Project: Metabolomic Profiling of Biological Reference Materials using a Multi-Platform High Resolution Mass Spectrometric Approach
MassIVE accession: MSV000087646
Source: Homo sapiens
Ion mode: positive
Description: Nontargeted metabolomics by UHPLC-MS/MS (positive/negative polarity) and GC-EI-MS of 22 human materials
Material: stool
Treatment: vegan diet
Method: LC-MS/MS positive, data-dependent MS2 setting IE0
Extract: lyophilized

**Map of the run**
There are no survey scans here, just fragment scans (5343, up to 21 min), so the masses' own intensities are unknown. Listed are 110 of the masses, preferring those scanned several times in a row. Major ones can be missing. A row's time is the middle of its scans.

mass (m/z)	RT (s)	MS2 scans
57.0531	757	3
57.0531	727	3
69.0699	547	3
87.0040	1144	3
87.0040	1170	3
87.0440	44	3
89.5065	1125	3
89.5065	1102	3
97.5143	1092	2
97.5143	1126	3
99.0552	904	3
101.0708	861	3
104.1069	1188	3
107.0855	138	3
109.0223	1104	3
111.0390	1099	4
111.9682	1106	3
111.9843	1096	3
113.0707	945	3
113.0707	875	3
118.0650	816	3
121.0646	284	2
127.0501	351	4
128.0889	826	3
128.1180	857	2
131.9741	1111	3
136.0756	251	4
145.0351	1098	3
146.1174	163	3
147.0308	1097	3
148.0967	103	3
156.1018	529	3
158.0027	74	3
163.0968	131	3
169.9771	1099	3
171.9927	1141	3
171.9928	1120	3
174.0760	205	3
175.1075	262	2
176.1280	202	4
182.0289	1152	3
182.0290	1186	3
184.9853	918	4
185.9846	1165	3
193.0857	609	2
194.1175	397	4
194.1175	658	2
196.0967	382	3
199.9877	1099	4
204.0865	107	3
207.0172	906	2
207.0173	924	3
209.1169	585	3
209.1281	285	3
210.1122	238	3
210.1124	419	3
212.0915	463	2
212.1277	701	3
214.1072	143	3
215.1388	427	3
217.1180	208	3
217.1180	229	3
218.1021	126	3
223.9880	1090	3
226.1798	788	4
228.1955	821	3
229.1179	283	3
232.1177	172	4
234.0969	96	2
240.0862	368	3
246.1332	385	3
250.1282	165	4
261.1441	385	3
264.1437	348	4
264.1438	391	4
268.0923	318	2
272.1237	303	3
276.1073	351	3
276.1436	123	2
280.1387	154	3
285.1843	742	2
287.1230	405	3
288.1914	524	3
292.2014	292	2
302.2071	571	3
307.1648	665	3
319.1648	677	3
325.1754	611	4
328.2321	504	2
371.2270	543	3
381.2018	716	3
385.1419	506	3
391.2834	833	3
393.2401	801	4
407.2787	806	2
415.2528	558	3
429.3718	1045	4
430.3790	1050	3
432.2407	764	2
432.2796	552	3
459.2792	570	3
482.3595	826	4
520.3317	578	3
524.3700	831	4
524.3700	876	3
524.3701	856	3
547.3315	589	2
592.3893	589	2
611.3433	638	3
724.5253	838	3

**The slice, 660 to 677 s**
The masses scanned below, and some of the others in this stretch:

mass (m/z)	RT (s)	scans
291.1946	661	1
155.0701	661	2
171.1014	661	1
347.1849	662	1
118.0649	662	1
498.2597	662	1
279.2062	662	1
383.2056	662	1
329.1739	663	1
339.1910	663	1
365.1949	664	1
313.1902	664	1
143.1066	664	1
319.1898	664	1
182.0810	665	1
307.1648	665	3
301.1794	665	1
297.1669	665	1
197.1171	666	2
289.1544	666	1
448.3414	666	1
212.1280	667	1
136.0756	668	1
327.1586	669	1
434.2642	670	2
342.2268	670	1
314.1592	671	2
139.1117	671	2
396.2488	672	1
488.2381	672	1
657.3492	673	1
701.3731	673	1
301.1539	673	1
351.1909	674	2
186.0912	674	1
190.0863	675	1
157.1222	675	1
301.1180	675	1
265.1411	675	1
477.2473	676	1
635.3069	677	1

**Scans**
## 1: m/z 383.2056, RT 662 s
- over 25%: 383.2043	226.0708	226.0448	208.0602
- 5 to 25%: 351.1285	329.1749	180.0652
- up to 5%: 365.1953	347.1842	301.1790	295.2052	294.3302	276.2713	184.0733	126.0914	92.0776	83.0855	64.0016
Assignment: Ion formula probably C20H31O7+. Another ion of the same compound would help confirm this.

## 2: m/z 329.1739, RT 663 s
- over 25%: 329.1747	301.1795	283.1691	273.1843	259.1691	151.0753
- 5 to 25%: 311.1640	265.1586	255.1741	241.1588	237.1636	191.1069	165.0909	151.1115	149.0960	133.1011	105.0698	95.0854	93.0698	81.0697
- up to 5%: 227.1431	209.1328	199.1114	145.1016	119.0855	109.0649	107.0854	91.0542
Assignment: The ion is C20H25O4+.
Peak assignments: 329.1747 C20H25O4+ (precursor); 311.1640 C20H23O3+ (H2O lost); 301.1795 C19H25O3+ (CO lost); 283.1691 C19H23O2+ (CH2O2 lost); 273.1843 C18H25O2+ (C2O2 lost); 265.1586 C19H21O+ (CH2O2 + H2O lost); 259.1691 C17H23O2+ (C3H2O2 lost); 255.1741 C18H23O+ (C2H2O3 lost); 241.1588 C17H21O+ (C3H4O3 lost); 237.1636 C18H21+ (C2H4O4 lost); 227.1431 C16H19O+; 209.1328 C16H17+; 199.1114 C14H15O+; 191.1069 C12H15O2+; 165.0909 C10H13O2+; 151.1115 C10H15O+; 151.0753 C9H11O2+; 149.0960 C10H13O+; 145.1016 C11H13+; 133.1011 C10H13+; 119.0855 C9H11+; 109.0649 C7H9O+; 107.0854 C8H11+; 105.0698 C8H9+; 95.0854 C7H11+; 93.0698 C7H9+; 91.0542 C7H7+; 81.0697 C6H9+

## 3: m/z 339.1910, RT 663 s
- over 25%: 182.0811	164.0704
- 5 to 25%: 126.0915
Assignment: C17H27N2O5+ fits the precursor's mass; [M+H]+ of C17H26N2O5. Structure not assigned.
Peak assignments: 182.0811 C9H12NO3+; 164.0704 C9H10NO2+; 126.0915 C7H12NO+

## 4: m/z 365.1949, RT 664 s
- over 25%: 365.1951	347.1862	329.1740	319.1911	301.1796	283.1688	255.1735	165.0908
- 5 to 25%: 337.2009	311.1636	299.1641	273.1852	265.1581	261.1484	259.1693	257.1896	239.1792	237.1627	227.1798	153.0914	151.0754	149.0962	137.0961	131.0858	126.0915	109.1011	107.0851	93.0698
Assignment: The ion is C20H29O6+. Class: Prenol lipids.
Peak assignments: 365.1951 C20H29O6+ (precursor); 347.1862 C20H27O5+ (H2O lost); 337.2009 C19H29O5+ (CO lost); 329.1740 C20H25O4+ (2 H2O lost); 319.1911 C19H27O4+ (CH2O2 lost); 311.1636 C20H23O3+ (3 H2O lost); 301.1796 C19H25O3+ (CH2O2 + H2O lost); 299.1641 C19H23O3+; 283.1688 C19H23O2+; 273.1852 C18H25O2+ (C2H4O4 lost); 265.1581 C19H21O+; 261.1484 C16H21O3+; 259.1693 C17H23O2+; 257.1896 C18H25O+; 255.1735 C18H23O+; 239.1792 C18H23+; 237.1627 C18H21+; 227.1798 C17H23+; 165.0908 C10H13O2+; 153.0914 C9H13O2+; 151.0754 C9H11O2+; 149.0962 C10H13O+; 137.0961 C9H13O+; 131.0858 C10H11+; 109.1011 C8H13+; 107.0851 C8H11+; 93.0698 C7H9+

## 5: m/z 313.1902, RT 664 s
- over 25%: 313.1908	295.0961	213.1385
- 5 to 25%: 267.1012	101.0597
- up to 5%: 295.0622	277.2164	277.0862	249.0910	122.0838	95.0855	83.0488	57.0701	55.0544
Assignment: Low-mass fragments fit 101.0597 C5H9O2+, 95.0855 C7H11+, 83.0488 C5H7O+, 55.0544 C4H7+. No confident formula. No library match.

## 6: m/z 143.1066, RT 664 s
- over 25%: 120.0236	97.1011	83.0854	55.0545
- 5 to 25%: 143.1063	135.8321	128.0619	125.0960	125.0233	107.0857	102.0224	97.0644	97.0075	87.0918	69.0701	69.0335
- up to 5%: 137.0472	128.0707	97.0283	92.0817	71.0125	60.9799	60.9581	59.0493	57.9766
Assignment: C8H15O2+; most likely C8H14O2 as [M+H]+. No structure assigned. Class: Lactones.
Peak assignments: 143.1063 C8H15O2+ (precursor); 125.0960 C8H13O+ (H2O lost); 107.0857 C8H11+ (2 H2O lost); 97.1011 C7H13+ (CH2O2 lost); 97.0644 C6H9O+ (C2H6O lost); 83.0854 C6H11+ (C2H4O2 lost); 69.0701 C5H9+ (C3H6O2 lost); 69.0335 C4H5O+ (C4H10O lost); 59.0493 C3H7O+ (C5H8O lost); 55.0545 C4H7+ (C4H8O2 lost)
Candidates for C8H14O2 [M+H]+, with the chance of each: CCCC1CCCC(=O)O1 0.19; Cyclohexylacetic acid, O=C(O)CC1CCCCC1 0.11; gamma-Octanolactone, CCCCC1CCC(=O)O1 0.05; 4,7-dimethyloxepan-2-one, CC1CCC(C)OC(=O)C1 0.05; not listed 0.60

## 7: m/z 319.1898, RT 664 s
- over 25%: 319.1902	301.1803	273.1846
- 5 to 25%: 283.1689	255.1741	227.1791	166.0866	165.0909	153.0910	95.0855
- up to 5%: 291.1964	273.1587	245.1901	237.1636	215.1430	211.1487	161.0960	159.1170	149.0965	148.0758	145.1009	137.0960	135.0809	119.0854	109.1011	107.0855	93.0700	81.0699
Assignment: Ion formula probably C19H27O4+. A better scan would help confirm this.
Peak assignments: 319.1902 C19H27O4+ (precursor); 301.1803 C19H25O3+ (H2O lost); 283.1689 C19H23O2+ (2 H2O lost); 273.1846 C18H25O2+ (CH2O2 lost); 255.1741 C18H23O+ (CH2O2 + H2O lost); 245.1901 C17H25O+ (C2H2O3 lost); 237.1636 C18H21+; 227.1791 C17H23+ (C2H4O4 lost); 215.1430 C15H19O+; 211.1487 C16H19+; 165.0909 C10H13O2+; 161.0960 C11H13O+; 159.1170 C12H15+; 153.0910 C9H13O2+; 149.0965 C10H13O+; 145.1009 C11H13+; 137.0960 C9H13O+; 135.0809 C9H11O+; 119.0854 C9H11+; 109.1011 C8H13+; 107.0855 C8H11+; 95.0855 C7H11+; 93.0700 C7H9+; 81.0699 C6H9+

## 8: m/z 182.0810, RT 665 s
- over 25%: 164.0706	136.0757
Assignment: C9H12NO3+; most likely C9H11NO3 as [M+H]+. No structure assigned.
Peak assignments: 164.0706 C9H10NO2+ (H2O lost); 136.0757 C8H10NO+ (CH2O2 lost)

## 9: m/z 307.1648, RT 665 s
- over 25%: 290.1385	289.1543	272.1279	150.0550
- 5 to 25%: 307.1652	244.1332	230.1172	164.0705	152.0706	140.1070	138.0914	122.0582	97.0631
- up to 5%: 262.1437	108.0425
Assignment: The ion is C16H23N2O4+.
Peak assignments: 307.1652 C16H23N2O4+ (precursor); 290.1385 C16H20NO4+ (NH3 lost); 289.1543 C16H21N2O3+ (H2O lost); 272.1279 C16H18NO3+ (H2O + NH3 lost); 244.1332 C15H18NO2+ (CH5NO2 lost); 230.1172 C14H16NO2+ (C2H7NO2 lost); 164.0705 C9H10NO2+; 152.0706 C8H10NO2+; 150.0550 C8H8NO2+; 140.1070 C8H14NO+; 138.0914 C8H12NO+

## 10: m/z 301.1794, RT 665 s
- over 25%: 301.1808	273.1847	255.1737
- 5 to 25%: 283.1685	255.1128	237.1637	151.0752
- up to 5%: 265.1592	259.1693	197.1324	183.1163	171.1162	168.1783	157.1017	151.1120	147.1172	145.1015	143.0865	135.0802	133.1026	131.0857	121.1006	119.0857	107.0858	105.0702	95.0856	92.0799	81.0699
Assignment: The ion is C19H25O3+.
Peak assignments: 301.1808 C19H25O3+ (precursor); 283.1685 C19H23O2+ (H2O lost); 273.1847 C18H25O2+ (CO lost); 265.1592 C19H21O+ (2 H2O lost); 259.1693 C17H23O2+ (C2H2O lost); 255.1737 C18H23O+ (CH2O2 lost); 237.1637 C18H21+ (CH2O2 + H2O lost); 197.1324 C15H17+; 183.1163 C14H15+; 171.1162 C13H15+; 157.1017 C12H13+; 151.1120 C10H15O+; 151.0752 C9H11O2+; 147.1172 C11H15+; 145.1015 C11H13+; 135.0802 C9H11O+; 131.0857 C10H11+; 121.1006 C9H13+; 119.0857 C9H11+; 107.0858 C8H11+; 105.0702 C8H9+; 95.0856 C7H11+; 81.0699 C6H9+

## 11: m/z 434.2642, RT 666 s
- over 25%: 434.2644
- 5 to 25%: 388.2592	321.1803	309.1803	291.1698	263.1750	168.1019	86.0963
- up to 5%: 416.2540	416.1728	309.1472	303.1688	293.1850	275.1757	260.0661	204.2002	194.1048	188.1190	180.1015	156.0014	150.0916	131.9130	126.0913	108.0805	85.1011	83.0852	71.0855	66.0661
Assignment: The ion is C23H36N3O5+.
Peak assignments: 434.2644 C23H36N3O5+ (precursor); 416.2540 C23H34N3O4+ (H2O lost); 388.2592 C22H34N3O3+ (CH2O2 lost); 321.1803 C17H25N2O4+; 309.1803 C16H25N2O4+; 293.1850 C16H25N2O3+; 291.1698 C16H23N2O3+; 275.1757 C16H23N2O2+; 263.1750 C15H23N2O2+; 194.1048 C10H14N2O2+•; 188.1190 C11H14N3+; 180.1015 C10H14NO2+; 168.1019 C9H14NO2+; 150.0916 C9H12NO+; 126.0913 C7H12NO+; 108.0805 C7H10N+; 86.0963 C5H12N+; 85.1011 C6H13+; 83.0852 C6H11+; 71.0855 C5H11+

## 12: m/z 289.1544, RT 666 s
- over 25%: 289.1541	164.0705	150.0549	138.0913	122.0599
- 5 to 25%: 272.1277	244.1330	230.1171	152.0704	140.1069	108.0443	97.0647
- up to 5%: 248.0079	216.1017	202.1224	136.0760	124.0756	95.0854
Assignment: The ion is C16H21N2O3+.
Peak assignments: 289.1541 C16H21N2O3+ (precursor); 272.1277 C16H18NO3+ (NH3 lost); 244.1330 C15H18NO2+ (CH3NO lost); 230.1171 C14H16NO2+ (C2H5NO lost); 202.1224 C13H16NO+ (C3H5NO2 lost); 164.0705 C9H10NO2+; 152.0704 C8H10NO2+; 150.0549 C8H8NO2+; 140.1069 C8H14NO+; 138.0913 C8H12NO+; 122.0599 C7H8NO+; 108.0443 C6H6NO+; 97.0647 C6H9O+; 95.0854 C7H11+

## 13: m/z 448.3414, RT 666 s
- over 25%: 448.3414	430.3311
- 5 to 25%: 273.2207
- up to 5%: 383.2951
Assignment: The ion is C27H46NO4+. Class: Steroids and steroid derivatives.
Peak assignments: 448.3414 C27H46NO4+ (precursor); 430.3311 C27H44NO3+ (H2O lost); 383.2951 C26H39O2+; 273.2207 C19H29O+

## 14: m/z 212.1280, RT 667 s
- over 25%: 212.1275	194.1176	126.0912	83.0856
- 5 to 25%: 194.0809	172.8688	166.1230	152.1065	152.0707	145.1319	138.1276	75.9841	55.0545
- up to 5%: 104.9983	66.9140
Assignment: The ion is C11H18NO3+.
Peak assignments: 212.1275 C11H18NO3+ (precursor); 194.1176 C11H16NO2+ (H2O lost); 166.1230 C10H16NO+ (CH2O2 lost); 152.1065 C9H14NO+ (C2H4O2 lost); 152.0707 C8H10NO2+ (C3H8O lost); 138.1276 C9H16N+ (C2H2O3 lost); 126.0912 C7H12NO+ (C4H6O2 lost); 83.0856 C6H11+; 55.0545 C4H7+

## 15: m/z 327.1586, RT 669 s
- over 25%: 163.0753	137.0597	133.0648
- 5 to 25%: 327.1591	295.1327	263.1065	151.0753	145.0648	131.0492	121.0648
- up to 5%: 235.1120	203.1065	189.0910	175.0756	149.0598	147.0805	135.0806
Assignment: The ion is C20H23O4+.
Peak assignments: 327.1591 C20H23O4+ (precursor); 295.1327 C19H19O3+ (CH4O lost); 263.1065 C18H15O2+; 163.0753 C10H11O2+; 151.0753 C9H11O2+; 147.0805 C10H11O+; 145.0648 C10H9O+; 137.0597 C8H9O2+; 135.0806 C9H11O+; 133.0648 C9H9O+; 131.0492 C9H7O+; 121.0648 C8H9O+

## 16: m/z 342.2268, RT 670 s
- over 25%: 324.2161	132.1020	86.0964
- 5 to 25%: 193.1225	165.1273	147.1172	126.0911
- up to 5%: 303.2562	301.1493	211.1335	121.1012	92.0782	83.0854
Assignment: C18H32NO5+; most likely C18H31NO5 as [M+H]+. No structure assigned. Class: Carboxylic acids and derivatives.
Peak assignments: 324.2161 C18H30NO4+ (H2O lost); 193.1225 C12H17O2+; 165.1273 C11H17O+; 147.1172 C11H15+; 132.1020 C6H14NO2+; 126.0911 C7H12NO+; 121.1012 C9H13+; 86.0964 C5H12N+

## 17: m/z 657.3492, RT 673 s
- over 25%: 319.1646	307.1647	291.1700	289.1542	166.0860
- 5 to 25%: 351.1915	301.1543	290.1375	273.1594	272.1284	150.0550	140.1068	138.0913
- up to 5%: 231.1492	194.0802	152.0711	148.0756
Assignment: Low-mass fragments fit 140.1068 C8H14NO+, 138.0913 C8H12NO+. Candidate ion formulas, none certain: C34H49N4O9+ 0.15. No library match.

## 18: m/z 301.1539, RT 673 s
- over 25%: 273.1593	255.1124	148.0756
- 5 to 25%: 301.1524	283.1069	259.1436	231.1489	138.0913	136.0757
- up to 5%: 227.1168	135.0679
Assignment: Ion formula probably C17H21N2O3+. A better scan would help confirm this.
Peak assignments: 301.1524 C17H21N2O3+ (precursor); 273.1593 C16H21N2O2+ (CO lost); 259.1436 C15H19N2O2+ (C2H2O lost); 255.1124 C15H15N2O2+ (C2H6O lost); 231.1489 C14H19N2O+ (C3H2O2 lost); 148.0756 C9H10NO+; 138.0913 C8H12NO+; 136.0757 C8H10NO+

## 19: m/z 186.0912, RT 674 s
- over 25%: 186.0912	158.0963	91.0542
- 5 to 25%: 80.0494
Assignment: The ion is C12H12NO+.
Peak assignments: 186.0912 C12H12NO+ (precursor); 158.0963 C11H12N+ (CO lost); 91.0542 C7H7+ (C5H5NO lost); 80.0494 C5H6N+

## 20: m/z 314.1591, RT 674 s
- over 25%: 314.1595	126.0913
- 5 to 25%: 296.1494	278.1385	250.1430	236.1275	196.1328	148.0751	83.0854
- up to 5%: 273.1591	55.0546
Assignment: The ion is C15H24NO6+. Class: Carboxylic acids and derivatives.
Peak assignments: 314.1595 C15H24NO6+ (precursor); 296.1494 C15H22NO5+ (H2O lost); 278.1385 C15H20NO4+ (2 H2O lost); 250.1430 C14H20NO3+ (CH2O2 + H2O lost); 236.1275 C13H18NO3+ (C2H6O3 lost); 196.1328 C11H18NO2+; 148.0751 C9H10NO+; 126.0913 C7H12NO+; 83.0854 C6H11+

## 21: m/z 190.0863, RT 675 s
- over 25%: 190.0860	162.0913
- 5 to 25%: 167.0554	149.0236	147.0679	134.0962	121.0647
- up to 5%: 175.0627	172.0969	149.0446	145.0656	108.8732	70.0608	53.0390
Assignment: The ion is C11H12NO2+.
Peak assignments: 190.0860 C11H12NO2+ (precursor); 162.0913 C10H12NO+ (CO lost); 147.0679 C9H9NO+•; 145.0656 C10H9O+ (CH3NO lost); 134.0962 C9H12N+ (C2O2 lost); 121.0647 C8H9O+ (C3H3NO lost)

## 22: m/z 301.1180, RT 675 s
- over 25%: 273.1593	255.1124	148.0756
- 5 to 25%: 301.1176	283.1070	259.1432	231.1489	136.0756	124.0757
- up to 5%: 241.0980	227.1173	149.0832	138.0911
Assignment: C16H17N2O4+; most likely C16H16N2O4 as [M+H]+. No structure assigned.
Peak assignments: 301.1176 C16H17N2O4+ (precursor); 283.1070 C16H15N2O3+ (H2O lost); 255.1124 C15H15N2O2+ (CH2O2 lost); 241.0980 C14H13N2O2+ (C2H4O2 lost); 227.1173 C14H15N2O+ (C2H2O3 lost); 148.0756 C9H10NO+; 138.0911 C8H12NO+; 136.0756 C8H10NO+; 124.0757 C7H10NO+

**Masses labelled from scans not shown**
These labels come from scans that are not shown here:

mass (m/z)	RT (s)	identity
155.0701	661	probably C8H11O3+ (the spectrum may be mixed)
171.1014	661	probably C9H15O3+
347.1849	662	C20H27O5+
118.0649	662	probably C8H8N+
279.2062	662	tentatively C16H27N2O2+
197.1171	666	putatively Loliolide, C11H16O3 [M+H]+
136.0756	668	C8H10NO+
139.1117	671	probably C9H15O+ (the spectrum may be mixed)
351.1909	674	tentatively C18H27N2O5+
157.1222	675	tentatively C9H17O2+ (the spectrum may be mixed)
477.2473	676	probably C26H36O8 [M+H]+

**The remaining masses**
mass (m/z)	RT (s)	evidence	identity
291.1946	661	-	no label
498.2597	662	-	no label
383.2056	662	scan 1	tentatively C20H31O7+
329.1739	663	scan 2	C20H25O4+
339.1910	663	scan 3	probably C17H26N2O5 [M+H]+
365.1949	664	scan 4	C20H29O6+
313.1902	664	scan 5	no label
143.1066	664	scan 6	probably C8H14O2 [M+H]+
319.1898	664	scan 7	tentatively C19H27O4+
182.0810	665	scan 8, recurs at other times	probably C9H11NO3 [M+H]+ (perhaps background, or a peak's tail)
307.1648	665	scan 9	C16H23N2O4+
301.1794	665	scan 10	C19H25O3+
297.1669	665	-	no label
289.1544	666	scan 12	C16H21N2O3+
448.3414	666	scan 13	C27H46NO4+
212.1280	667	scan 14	C11H18NO3+
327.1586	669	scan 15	C20H23O4+
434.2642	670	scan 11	C23H36N3O5+
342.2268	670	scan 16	probably C18H31NO5 [M+H]+
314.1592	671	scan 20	C15H24NO6+
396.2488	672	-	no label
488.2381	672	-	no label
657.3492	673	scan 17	no label
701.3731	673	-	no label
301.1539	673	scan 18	tentatively C17H21N2O3+
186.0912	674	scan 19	C12H12NO+
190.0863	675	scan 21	C11H12NO2+
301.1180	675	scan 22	probably C16H16N2O4 [M+H]+
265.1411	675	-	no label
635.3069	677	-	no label